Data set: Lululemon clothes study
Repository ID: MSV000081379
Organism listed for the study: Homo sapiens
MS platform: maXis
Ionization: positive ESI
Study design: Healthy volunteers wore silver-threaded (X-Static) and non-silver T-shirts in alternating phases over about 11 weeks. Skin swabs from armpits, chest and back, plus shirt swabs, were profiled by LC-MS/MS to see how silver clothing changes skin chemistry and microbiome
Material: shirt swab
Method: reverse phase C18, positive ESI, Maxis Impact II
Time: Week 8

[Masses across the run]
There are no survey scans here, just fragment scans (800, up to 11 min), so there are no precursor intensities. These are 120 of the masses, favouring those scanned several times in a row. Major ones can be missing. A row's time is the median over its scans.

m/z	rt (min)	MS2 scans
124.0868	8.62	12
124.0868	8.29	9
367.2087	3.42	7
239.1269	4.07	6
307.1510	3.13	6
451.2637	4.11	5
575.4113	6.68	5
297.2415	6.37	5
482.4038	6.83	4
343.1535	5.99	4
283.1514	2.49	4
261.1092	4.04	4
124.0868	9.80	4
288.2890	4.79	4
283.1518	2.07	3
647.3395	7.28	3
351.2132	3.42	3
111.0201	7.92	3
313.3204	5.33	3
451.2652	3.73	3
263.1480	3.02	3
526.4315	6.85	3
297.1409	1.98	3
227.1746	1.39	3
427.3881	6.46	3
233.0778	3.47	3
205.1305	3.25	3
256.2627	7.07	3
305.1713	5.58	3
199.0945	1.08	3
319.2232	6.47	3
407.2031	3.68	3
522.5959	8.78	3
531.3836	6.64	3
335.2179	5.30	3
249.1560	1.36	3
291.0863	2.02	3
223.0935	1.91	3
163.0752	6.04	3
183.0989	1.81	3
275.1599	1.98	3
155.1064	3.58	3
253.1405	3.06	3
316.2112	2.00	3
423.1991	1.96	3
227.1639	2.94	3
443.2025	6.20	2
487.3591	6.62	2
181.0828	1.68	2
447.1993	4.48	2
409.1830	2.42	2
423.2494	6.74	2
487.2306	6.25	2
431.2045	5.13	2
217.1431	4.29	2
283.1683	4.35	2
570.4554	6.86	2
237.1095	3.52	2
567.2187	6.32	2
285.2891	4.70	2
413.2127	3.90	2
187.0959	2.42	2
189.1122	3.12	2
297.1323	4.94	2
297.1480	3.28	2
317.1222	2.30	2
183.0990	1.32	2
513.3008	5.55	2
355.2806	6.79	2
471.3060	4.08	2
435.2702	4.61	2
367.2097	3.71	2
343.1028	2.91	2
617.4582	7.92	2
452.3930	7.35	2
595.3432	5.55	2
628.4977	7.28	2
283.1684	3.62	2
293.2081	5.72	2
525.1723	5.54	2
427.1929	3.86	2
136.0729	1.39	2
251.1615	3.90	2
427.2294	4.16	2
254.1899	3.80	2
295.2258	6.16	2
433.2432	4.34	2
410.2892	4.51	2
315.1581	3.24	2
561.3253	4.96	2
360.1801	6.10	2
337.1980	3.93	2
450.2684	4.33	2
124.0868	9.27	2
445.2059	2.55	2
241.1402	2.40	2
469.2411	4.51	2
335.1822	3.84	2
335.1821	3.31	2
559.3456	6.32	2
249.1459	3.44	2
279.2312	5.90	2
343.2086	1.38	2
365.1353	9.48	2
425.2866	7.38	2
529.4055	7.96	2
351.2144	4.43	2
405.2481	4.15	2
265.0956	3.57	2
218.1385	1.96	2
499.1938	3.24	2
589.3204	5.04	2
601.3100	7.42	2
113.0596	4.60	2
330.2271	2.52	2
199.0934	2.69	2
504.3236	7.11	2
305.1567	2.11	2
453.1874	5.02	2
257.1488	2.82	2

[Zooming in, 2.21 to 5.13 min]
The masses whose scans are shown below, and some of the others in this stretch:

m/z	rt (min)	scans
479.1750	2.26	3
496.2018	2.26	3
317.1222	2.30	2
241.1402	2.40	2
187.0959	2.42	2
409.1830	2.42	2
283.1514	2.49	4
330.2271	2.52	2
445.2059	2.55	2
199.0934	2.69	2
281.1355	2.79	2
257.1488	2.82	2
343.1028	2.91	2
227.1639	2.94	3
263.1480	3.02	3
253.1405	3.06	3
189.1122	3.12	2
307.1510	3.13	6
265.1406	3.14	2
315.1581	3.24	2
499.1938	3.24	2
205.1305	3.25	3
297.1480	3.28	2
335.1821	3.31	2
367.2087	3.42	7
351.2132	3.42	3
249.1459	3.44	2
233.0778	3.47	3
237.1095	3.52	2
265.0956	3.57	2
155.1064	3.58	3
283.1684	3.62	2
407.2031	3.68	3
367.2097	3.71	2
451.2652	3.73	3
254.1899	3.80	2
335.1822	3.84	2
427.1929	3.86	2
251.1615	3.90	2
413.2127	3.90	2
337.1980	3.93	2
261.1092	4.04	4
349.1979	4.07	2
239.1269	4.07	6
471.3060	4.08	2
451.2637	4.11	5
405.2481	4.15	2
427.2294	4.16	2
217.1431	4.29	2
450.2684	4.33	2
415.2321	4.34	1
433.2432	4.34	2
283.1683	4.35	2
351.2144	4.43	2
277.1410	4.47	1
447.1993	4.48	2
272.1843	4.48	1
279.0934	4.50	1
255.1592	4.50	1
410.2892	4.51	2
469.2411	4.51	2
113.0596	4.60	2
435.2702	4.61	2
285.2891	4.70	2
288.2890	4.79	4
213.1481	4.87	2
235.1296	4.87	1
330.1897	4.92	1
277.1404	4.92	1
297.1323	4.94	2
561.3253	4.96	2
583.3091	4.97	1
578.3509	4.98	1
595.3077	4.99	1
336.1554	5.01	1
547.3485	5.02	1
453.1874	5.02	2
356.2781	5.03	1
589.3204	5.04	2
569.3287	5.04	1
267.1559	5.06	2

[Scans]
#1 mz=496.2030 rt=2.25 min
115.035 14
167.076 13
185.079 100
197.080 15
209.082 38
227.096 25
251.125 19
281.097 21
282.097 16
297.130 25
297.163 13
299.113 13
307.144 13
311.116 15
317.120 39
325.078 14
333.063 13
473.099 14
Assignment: Ion formula C20H34NO13+; adduct and structure open.
Peaks:
  185.079 = C9H13O4+
  197.080 = C10H13O4+
  209.082 = C11H13O4+
  297.130 = C15H21O6+
  299.113 = C14H19O7+
  317.120 = C14H21O8+
  325.078 = C11H17O11+
  333.063 = C9H17O13+

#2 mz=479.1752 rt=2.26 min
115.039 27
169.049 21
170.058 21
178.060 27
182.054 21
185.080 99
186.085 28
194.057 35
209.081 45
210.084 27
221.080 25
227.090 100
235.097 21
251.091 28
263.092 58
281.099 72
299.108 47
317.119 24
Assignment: [M+H]+ of C20H30O13; probably Kelampayoside A, COc1cc(OC2OC(COC3OCC(O)(CO)C3O)C(O)C(O)C2O)cc(OC)c1OC or a near isomer. Likely class: Organooxygen compounds.
Ranked candidates for C20H30O13 [M+H]+:
  0.23 Kelampayoside A, COc1cc(OC2OC(COC3OCC(O)(CO)C3O)C(O)C(O)C2O)cc(OC)c1OC
  0.03 COc1cc(OC2OC(COC3OCC(O)C(O)C3O)C(O)C(O)C2O)cc(OC)c1OC
  0.74 something else
Peaks:
  115.039 = C5H7O3+
  169.049 = C8H9O4+
  185.080 = C9H13O4+
  209.081 = C11H13O4+
  221.080 = C12H13O4+
  227.090 = C11H15O5+
  235.097 = C13H15O4+
  251.091 = C13H15O5+
  263.092 = C14H15O5+
  281.099 = C14H17O6+
  317.119 = C14H21O8+

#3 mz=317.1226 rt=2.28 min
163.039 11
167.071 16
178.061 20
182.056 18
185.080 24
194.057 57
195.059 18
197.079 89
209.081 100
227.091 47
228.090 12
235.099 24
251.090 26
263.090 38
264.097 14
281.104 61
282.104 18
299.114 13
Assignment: Ion formula C14H21O8+; adduct and structure open. Possibly formed in the source.
Peaks:
  163.039 = C9H7O3+
  167.071 = C9H11O3+
  185.080 = C9H13O4+
  197.079 = C10H13O4+
  209.081 = C11H13O4+
  227.091 = C11H15O5+
  235.099 = C13H15O4+
  251.090 = C13H15O5+
  263.090 = C14H15O5+
  281.104 = C14H17O6+
  299.114 = C14H19O7+

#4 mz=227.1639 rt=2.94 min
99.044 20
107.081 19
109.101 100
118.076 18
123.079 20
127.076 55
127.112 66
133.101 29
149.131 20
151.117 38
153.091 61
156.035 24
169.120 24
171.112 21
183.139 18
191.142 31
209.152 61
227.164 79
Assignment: Ion formula C13H23O3+; adduct and structure open.
Peaks:
  99.044 = C5H7O2+
  109.101 = C8H13+
  123.079 = C8H11O+
  127.076 = C7H11O2+
  127.112 = C8H15O+
  133.101 = C10H13+
  149.131 = C11H17+
  153.091 = C9H13O2+
  183.139 = C11H19O2+
  191.142 = C13H19O+
  209.152 = C13H21O2+
  227.164 = precursor

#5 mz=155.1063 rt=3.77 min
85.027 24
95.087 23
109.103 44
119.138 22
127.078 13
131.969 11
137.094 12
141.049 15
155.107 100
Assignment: Ion C9H15O2+, likely [M+H]+ of C9H14O2; structure open.
Ranked candidates for C9H14O2 [M+H]+:
  0.32 5-pentyl-3H-furan-2-one, CCCCCC1=CCC(=O)O1
  0.04 (2-Hydroxymethyl-cyclohexyl)-acetic acid lactone, O=C1CC2CCCCC2CO1
  0.04 1-methylspiro[2.4]heptane-2-carboxylic acid, CC1C(C(=O)O)C12CCCC2
  0.60 something else
Peaks:
  85.027 = C4H5O2+
  95.087 = C7H11+
  109.103 = C8H13+
  137.094 = C9H13O+
  155.107 = precursor

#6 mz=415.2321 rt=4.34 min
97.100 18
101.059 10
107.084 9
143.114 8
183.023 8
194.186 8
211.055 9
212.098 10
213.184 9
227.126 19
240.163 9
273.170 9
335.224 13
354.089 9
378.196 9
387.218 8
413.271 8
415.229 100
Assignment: Ion formula C21H35O8+; adduct and structure open. A better scan would help confirm this.

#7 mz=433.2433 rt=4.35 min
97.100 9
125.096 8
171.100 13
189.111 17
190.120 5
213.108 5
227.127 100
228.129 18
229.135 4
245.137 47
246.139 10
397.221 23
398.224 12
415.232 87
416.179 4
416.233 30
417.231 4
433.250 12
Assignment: Ion formula probably C21H37O9+.
Peaks:
  97.100 = C7H13+
  125.096 = C8H13O+
  189.111 = C9H17O4+
  227.127 = C12H19O4+
  245.137 = C12H21O5+
  397.221 = C21H33O7+
  415.232 = C21H35O8+

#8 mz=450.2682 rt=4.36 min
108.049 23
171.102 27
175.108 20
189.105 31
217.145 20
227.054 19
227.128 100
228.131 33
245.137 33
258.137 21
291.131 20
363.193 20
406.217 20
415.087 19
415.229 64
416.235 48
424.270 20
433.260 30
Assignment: Ion formula C21H40NO9+; adduct and structure open. A better scan would help confirm this.

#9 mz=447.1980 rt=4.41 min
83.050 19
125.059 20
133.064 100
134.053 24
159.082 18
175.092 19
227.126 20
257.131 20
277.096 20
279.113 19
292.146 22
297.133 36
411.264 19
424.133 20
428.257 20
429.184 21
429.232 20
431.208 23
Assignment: Ion formula probably C24H31O8+. A better scan would help confirm this. Much of the strong signal is not assigned to this ion.

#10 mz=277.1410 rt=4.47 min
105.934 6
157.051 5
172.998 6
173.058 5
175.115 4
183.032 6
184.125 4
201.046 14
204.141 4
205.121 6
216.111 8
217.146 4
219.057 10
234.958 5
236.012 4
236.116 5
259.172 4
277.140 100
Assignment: Ion formula probably C14H22NaO4+. Another ion of the same compound would help confirm this.

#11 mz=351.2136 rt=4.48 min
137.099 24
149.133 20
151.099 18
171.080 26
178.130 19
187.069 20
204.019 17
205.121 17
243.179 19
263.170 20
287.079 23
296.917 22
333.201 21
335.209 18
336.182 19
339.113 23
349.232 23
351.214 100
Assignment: Ion formula probably C20H31O5+. A better scan would help confirm this. Much of the strong signal is not assigned to this ion.

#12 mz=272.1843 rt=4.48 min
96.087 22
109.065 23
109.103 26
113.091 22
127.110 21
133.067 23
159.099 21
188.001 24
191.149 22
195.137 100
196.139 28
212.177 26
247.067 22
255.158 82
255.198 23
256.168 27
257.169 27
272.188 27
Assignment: Ion formula probably C14H26NO4+. A better scan would help confirm this.

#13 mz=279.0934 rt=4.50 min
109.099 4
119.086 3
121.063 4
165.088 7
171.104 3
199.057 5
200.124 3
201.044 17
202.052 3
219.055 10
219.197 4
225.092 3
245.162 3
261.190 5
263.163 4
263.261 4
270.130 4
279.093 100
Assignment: Ion formula probably C18H16OP+.

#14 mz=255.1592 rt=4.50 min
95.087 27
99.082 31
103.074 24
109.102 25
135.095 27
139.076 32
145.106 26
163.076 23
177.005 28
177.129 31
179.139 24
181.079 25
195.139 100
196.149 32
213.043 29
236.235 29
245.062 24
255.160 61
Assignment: Ion formula probably C14H23O4+. A better scan would help confirm this. Much of the strong signal is not assigned to this ion.

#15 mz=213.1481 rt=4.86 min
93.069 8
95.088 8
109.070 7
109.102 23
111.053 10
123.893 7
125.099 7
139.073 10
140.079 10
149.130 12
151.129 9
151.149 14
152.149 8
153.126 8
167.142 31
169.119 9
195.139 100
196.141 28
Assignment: Ion formula C12H21O3+; adduct and structure open. A better scan would help confirm this.
Ranked candidates for C12H20O3 [M+H]+:
  0.07 CC1(C)C2CCC1(C)C(O)(CC(=O)O)C2
  0.03 Dihydrojasmonic Acid, CCCCCC1C(=O)CCC1CC(=O)O
  0.90 something else
Peaks:
  93.069 = C7H9+
  109.102 = C8H13+
  151.149 = C11H19+
  153.126 = C10H17O+
  167.142 = C11H19O+
  195.139 = C12H19O2+

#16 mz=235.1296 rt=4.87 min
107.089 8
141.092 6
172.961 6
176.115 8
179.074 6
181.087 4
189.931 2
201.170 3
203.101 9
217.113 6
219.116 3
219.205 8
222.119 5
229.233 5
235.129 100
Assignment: Ion formula C12H20NaO3+; adduct and structure open. Another ion of the same compound would help confirm this.

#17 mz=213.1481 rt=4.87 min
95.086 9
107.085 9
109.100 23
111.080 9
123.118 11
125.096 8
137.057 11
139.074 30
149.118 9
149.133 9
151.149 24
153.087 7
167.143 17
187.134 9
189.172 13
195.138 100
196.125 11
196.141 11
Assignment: Ion formula C12H21O3+; adduct and structure open.
Peaks:
  95.086 = C7H11+
  107.085 = C8H11+
  109.100 = C8H13+
  111.080 = C7H11O+
  123.118 = C9H15+
  125.096 = C8H13O+
  139.074 = C8H11O2+
  149.118 = C7H17O3+
  149.133 = C11H17+
  151.149 = C11H19+
  167.143 = C11H19O+
  187.134 = C10H19O3+
  195.138 = C12H19O2+

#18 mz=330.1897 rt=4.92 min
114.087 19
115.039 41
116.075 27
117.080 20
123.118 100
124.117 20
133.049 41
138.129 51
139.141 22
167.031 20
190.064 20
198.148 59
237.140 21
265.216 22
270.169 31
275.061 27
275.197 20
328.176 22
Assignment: Mass differences fit C2H4O2 to 270.169, C5H8O4 to 198.148. By mass alone: 138.129 C9H16N+, 123.118 C9H15+.

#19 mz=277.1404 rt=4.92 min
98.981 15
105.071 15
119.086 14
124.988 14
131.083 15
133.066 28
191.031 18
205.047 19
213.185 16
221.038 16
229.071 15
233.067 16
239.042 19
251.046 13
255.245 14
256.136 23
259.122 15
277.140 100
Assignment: Ion formula C14H22NaO4+; adduct and structure open. Another ion of the same compound would help confirm this.

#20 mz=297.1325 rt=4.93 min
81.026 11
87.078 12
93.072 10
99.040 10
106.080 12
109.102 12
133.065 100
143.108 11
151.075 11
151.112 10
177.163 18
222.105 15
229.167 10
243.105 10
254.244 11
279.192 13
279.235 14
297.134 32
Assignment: Ion formula probably C15H21O6+.
Peaks:
  109.102 = C8H13+
  133.065 = C9H9O+
  143.108 = C8H15O2+
  151.075 = C9H11O2+
  151.112 = C10H15O+
  297.134 = precursor

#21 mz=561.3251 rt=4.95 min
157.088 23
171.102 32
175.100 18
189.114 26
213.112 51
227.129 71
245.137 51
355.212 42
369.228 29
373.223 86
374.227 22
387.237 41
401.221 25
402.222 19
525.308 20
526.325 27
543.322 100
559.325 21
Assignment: Ion formula probably C28H49O11+.
Peaks:
  157.088 = C8H13O3+
  171.102 = C9H15O3+
  189.114 = C9H17O4+
  213.112 = C11H17O4+
  227.129 = C12H19O4+
  245.137 = C12H21O5+
  355.212 = C19H31O6+
  369.228 = C20H33O6+
  373.223 = C19H33O7+
  387.237 = C20H35O7+
  401.221 = C20H33O8+
  525.308 = C28H45O9+
  543.322 = C28H47O10+

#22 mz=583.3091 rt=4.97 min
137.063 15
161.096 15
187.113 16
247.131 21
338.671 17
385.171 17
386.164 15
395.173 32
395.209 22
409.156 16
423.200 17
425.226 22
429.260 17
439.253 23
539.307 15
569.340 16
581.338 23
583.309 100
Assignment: Ion formula C28H48NaO11+; adduct and structure open. Another ion of the same compound would help confirm this.

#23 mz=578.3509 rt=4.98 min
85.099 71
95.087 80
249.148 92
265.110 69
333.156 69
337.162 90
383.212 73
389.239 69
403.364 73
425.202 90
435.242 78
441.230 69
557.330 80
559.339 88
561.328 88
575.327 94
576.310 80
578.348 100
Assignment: Ion formula probably C28H52NO11+. A better scan would help confirm this.
Peaks:
  95.087 = C7H11+
  249.148 = C15H21O3+
  333.156 = C15H25O8+
  425.202 = C18H33O11+
  441.230 = C19H37O11+
  561.328 = C28H49O11+
  578.348 = precursor

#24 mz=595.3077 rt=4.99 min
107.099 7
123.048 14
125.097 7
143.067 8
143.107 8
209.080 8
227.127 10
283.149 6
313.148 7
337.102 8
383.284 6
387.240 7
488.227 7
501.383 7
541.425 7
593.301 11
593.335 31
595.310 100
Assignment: Ion formula probably C29H48NaO11+. Another ion of the same compound would help confirm this.

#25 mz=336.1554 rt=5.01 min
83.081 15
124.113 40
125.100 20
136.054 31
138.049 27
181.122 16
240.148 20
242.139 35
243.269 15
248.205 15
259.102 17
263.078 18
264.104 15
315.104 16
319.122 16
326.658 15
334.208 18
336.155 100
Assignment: By mass alone: 124.113 C8H14N+. Formula candidates: C14H27NO6P+ 0.14.

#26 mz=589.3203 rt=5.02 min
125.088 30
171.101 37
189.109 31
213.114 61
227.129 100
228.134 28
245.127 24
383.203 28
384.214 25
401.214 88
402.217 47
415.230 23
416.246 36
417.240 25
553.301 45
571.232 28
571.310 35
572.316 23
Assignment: Ion formula probably C29H49O12+.
Peaks:
  171.101 = C9H15O3+
  213.114 = C11H17O4+
  227.129 = C12H19O4+
  383.203 = C20H31O7+
  401.214 = C20H33O8+
  415.230 = C21H35O8+
  553.301 = C29H45O10+
  571.310 = C29H47O11+

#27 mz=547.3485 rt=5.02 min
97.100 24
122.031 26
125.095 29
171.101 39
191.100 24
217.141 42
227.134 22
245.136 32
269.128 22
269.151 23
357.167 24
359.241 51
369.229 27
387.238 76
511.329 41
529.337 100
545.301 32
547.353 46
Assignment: Ion formula probably C28H51O10+.
Peaks:
  97.100 = C7H13+
  125.095 = C8H13O+
  171.101 = C9H15O3+
  245.136 = C12H21O5+
  269.151 = C18H21O2+
  359.241 = C19H35O6+
  369.229 = C20H33O6+
  387.238 = C20H35O7+
  511.329 = C28H47O8+
  529.337 = C28H49O9+

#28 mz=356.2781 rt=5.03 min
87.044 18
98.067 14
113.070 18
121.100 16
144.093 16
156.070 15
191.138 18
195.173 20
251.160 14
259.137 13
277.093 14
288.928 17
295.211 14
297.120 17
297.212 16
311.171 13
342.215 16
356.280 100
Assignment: Ion formula C20H38NO4+; adduct and structure open. A better scan would help confirm this. Much of the strong signal is not assigned to this ion.

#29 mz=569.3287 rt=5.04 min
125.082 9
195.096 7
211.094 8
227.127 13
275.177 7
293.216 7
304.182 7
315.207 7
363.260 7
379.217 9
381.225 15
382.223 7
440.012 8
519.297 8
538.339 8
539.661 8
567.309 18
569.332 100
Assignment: Ion formula probably C28H50NaO10+. Another ion of the same compound would help confirm this.
Peaks:
  211.094 = C9H16NaO4+
  569.332 = precursor

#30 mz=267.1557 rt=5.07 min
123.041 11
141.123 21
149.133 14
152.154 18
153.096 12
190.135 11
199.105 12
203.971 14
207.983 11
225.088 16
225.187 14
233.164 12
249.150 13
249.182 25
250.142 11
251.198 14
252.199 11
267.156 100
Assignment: Ion formula probably C15H23O4+. A better scan would help confirm this. Much of the strong signal is not assigned to this ion.

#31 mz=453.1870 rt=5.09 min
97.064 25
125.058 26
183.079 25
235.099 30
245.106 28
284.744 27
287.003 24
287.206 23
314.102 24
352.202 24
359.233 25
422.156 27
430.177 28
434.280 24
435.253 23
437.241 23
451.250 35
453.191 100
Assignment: Ion formula probably C24H30NaO7+. Another ion of the same compound would help confirm this. Much of the strong signal is not assigned to this ion.

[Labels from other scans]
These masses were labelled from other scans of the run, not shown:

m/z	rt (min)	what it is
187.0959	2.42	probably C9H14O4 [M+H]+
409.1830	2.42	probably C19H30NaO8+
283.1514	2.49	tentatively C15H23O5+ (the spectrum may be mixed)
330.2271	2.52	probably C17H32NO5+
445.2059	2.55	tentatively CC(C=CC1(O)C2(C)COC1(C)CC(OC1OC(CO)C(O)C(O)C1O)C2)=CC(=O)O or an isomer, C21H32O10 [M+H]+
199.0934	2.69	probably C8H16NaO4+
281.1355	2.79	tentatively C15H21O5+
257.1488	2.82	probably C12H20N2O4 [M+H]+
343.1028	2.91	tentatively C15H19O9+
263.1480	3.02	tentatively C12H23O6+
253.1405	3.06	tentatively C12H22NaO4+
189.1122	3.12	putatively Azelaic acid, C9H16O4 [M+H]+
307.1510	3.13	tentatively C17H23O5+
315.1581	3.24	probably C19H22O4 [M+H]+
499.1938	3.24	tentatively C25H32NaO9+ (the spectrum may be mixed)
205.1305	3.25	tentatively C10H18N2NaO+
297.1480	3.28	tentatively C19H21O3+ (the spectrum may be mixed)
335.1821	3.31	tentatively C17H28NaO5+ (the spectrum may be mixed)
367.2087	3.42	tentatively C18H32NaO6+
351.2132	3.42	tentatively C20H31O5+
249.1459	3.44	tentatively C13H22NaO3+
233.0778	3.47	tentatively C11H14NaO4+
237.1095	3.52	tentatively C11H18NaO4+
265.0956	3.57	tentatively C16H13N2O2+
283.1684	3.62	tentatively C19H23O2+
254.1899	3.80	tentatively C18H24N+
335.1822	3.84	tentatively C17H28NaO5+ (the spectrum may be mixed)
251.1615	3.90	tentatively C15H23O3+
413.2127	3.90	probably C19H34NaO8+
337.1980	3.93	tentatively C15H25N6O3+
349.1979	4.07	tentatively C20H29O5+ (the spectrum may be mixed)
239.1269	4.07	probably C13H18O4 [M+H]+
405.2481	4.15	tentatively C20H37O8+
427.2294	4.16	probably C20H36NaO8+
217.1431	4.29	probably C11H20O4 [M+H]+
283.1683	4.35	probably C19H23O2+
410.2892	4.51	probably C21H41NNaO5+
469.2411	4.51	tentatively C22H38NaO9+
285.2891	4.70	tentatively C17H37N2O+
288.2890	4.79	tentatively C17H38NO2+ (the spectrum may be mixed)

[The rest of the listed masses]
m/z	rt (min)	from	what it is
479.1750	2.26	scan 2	likely Kelampayoside A or an isomer, C20H30O13 [M+H]+
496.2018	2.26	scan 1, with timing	probably [M+NH4]+ of the molecule that gives 479.1750 (likely Kelampayoside A or an isomer)
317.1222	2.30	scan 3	C14H21O8+
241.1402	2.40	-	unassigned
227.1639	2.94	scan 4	C13H23O3+
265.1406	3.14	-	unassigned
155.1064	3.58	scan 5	probably C9H14O2 [M+H]+
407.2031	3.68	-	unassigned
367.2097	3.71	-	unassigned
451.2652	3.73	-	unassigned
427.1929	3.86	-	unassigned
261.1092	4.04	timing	probably [M+Na]+ of the molecule that gives 239.1269 (C13H18O4)
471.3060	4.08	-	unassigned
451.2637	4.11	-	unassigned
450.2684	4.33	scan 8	probably C21H40NO9+
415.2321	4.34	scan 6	probably C21H35O8+
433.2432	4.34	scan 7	tentatively C21H37O9+
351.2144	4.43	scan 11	tentatively C20H31O5+ (the spectrum may be mixed)
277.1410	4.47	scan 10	tentatively C14H22NaO4+
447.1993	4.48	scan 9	tentatively C24H31O8+ (the spectrum may be mixed)
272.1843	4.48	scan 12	tentatively C14H26NO4+
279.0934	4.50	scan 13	tentatively C18H16OP+
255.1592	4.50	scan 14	tentatively C14H23O4+ (the spectrum may be mixed)
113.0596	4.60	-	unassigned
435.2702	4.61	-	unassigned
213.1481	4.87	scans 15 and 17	probably C12H21O3+
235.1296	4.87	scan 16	probably C12H20NaO3+
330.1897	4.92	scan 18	unassigned
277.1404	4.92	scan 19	probably C14H22NaO4+
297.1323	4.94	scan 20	tentatively C15H21O6+
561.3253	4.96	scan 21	tentatively C28H49O11+
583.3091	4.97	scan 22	probably C28H48NaO11+
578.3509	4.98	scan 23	tentatively C28H52NO11+
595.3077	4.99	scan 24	tentatively C29H48NaO11+
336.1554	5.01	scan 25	unassigned
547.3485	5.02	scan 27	tentatively C28H51O10+
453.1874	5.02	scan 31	tentatively C24H30NaO7+ (the spectrum may be mixed)
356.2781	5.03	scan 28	probably C20H38NO4+ (the spectrum may be mixed)
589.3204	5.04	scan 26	tentatively C29H49O12+
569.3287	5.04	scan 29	tentatively C28H50NaO10+
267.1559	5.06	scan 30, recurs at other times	tentatively C15H23O4+ (the spectrum may be mixed) (perhaps background, or a peak's tail)

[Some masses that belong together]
- At 2.26 min, 2 masses probably come from one molecule, likely Kelampayoside A or an isomer (C20H30O13): 479.1750 [M+H]+ and 496.2018 [M+NH4]+.
- At 4.07 min, 2 masses probably come from one molecule, C13H18O4: 239.1269 [M+H]+ and 261.1092 [M+Na]+.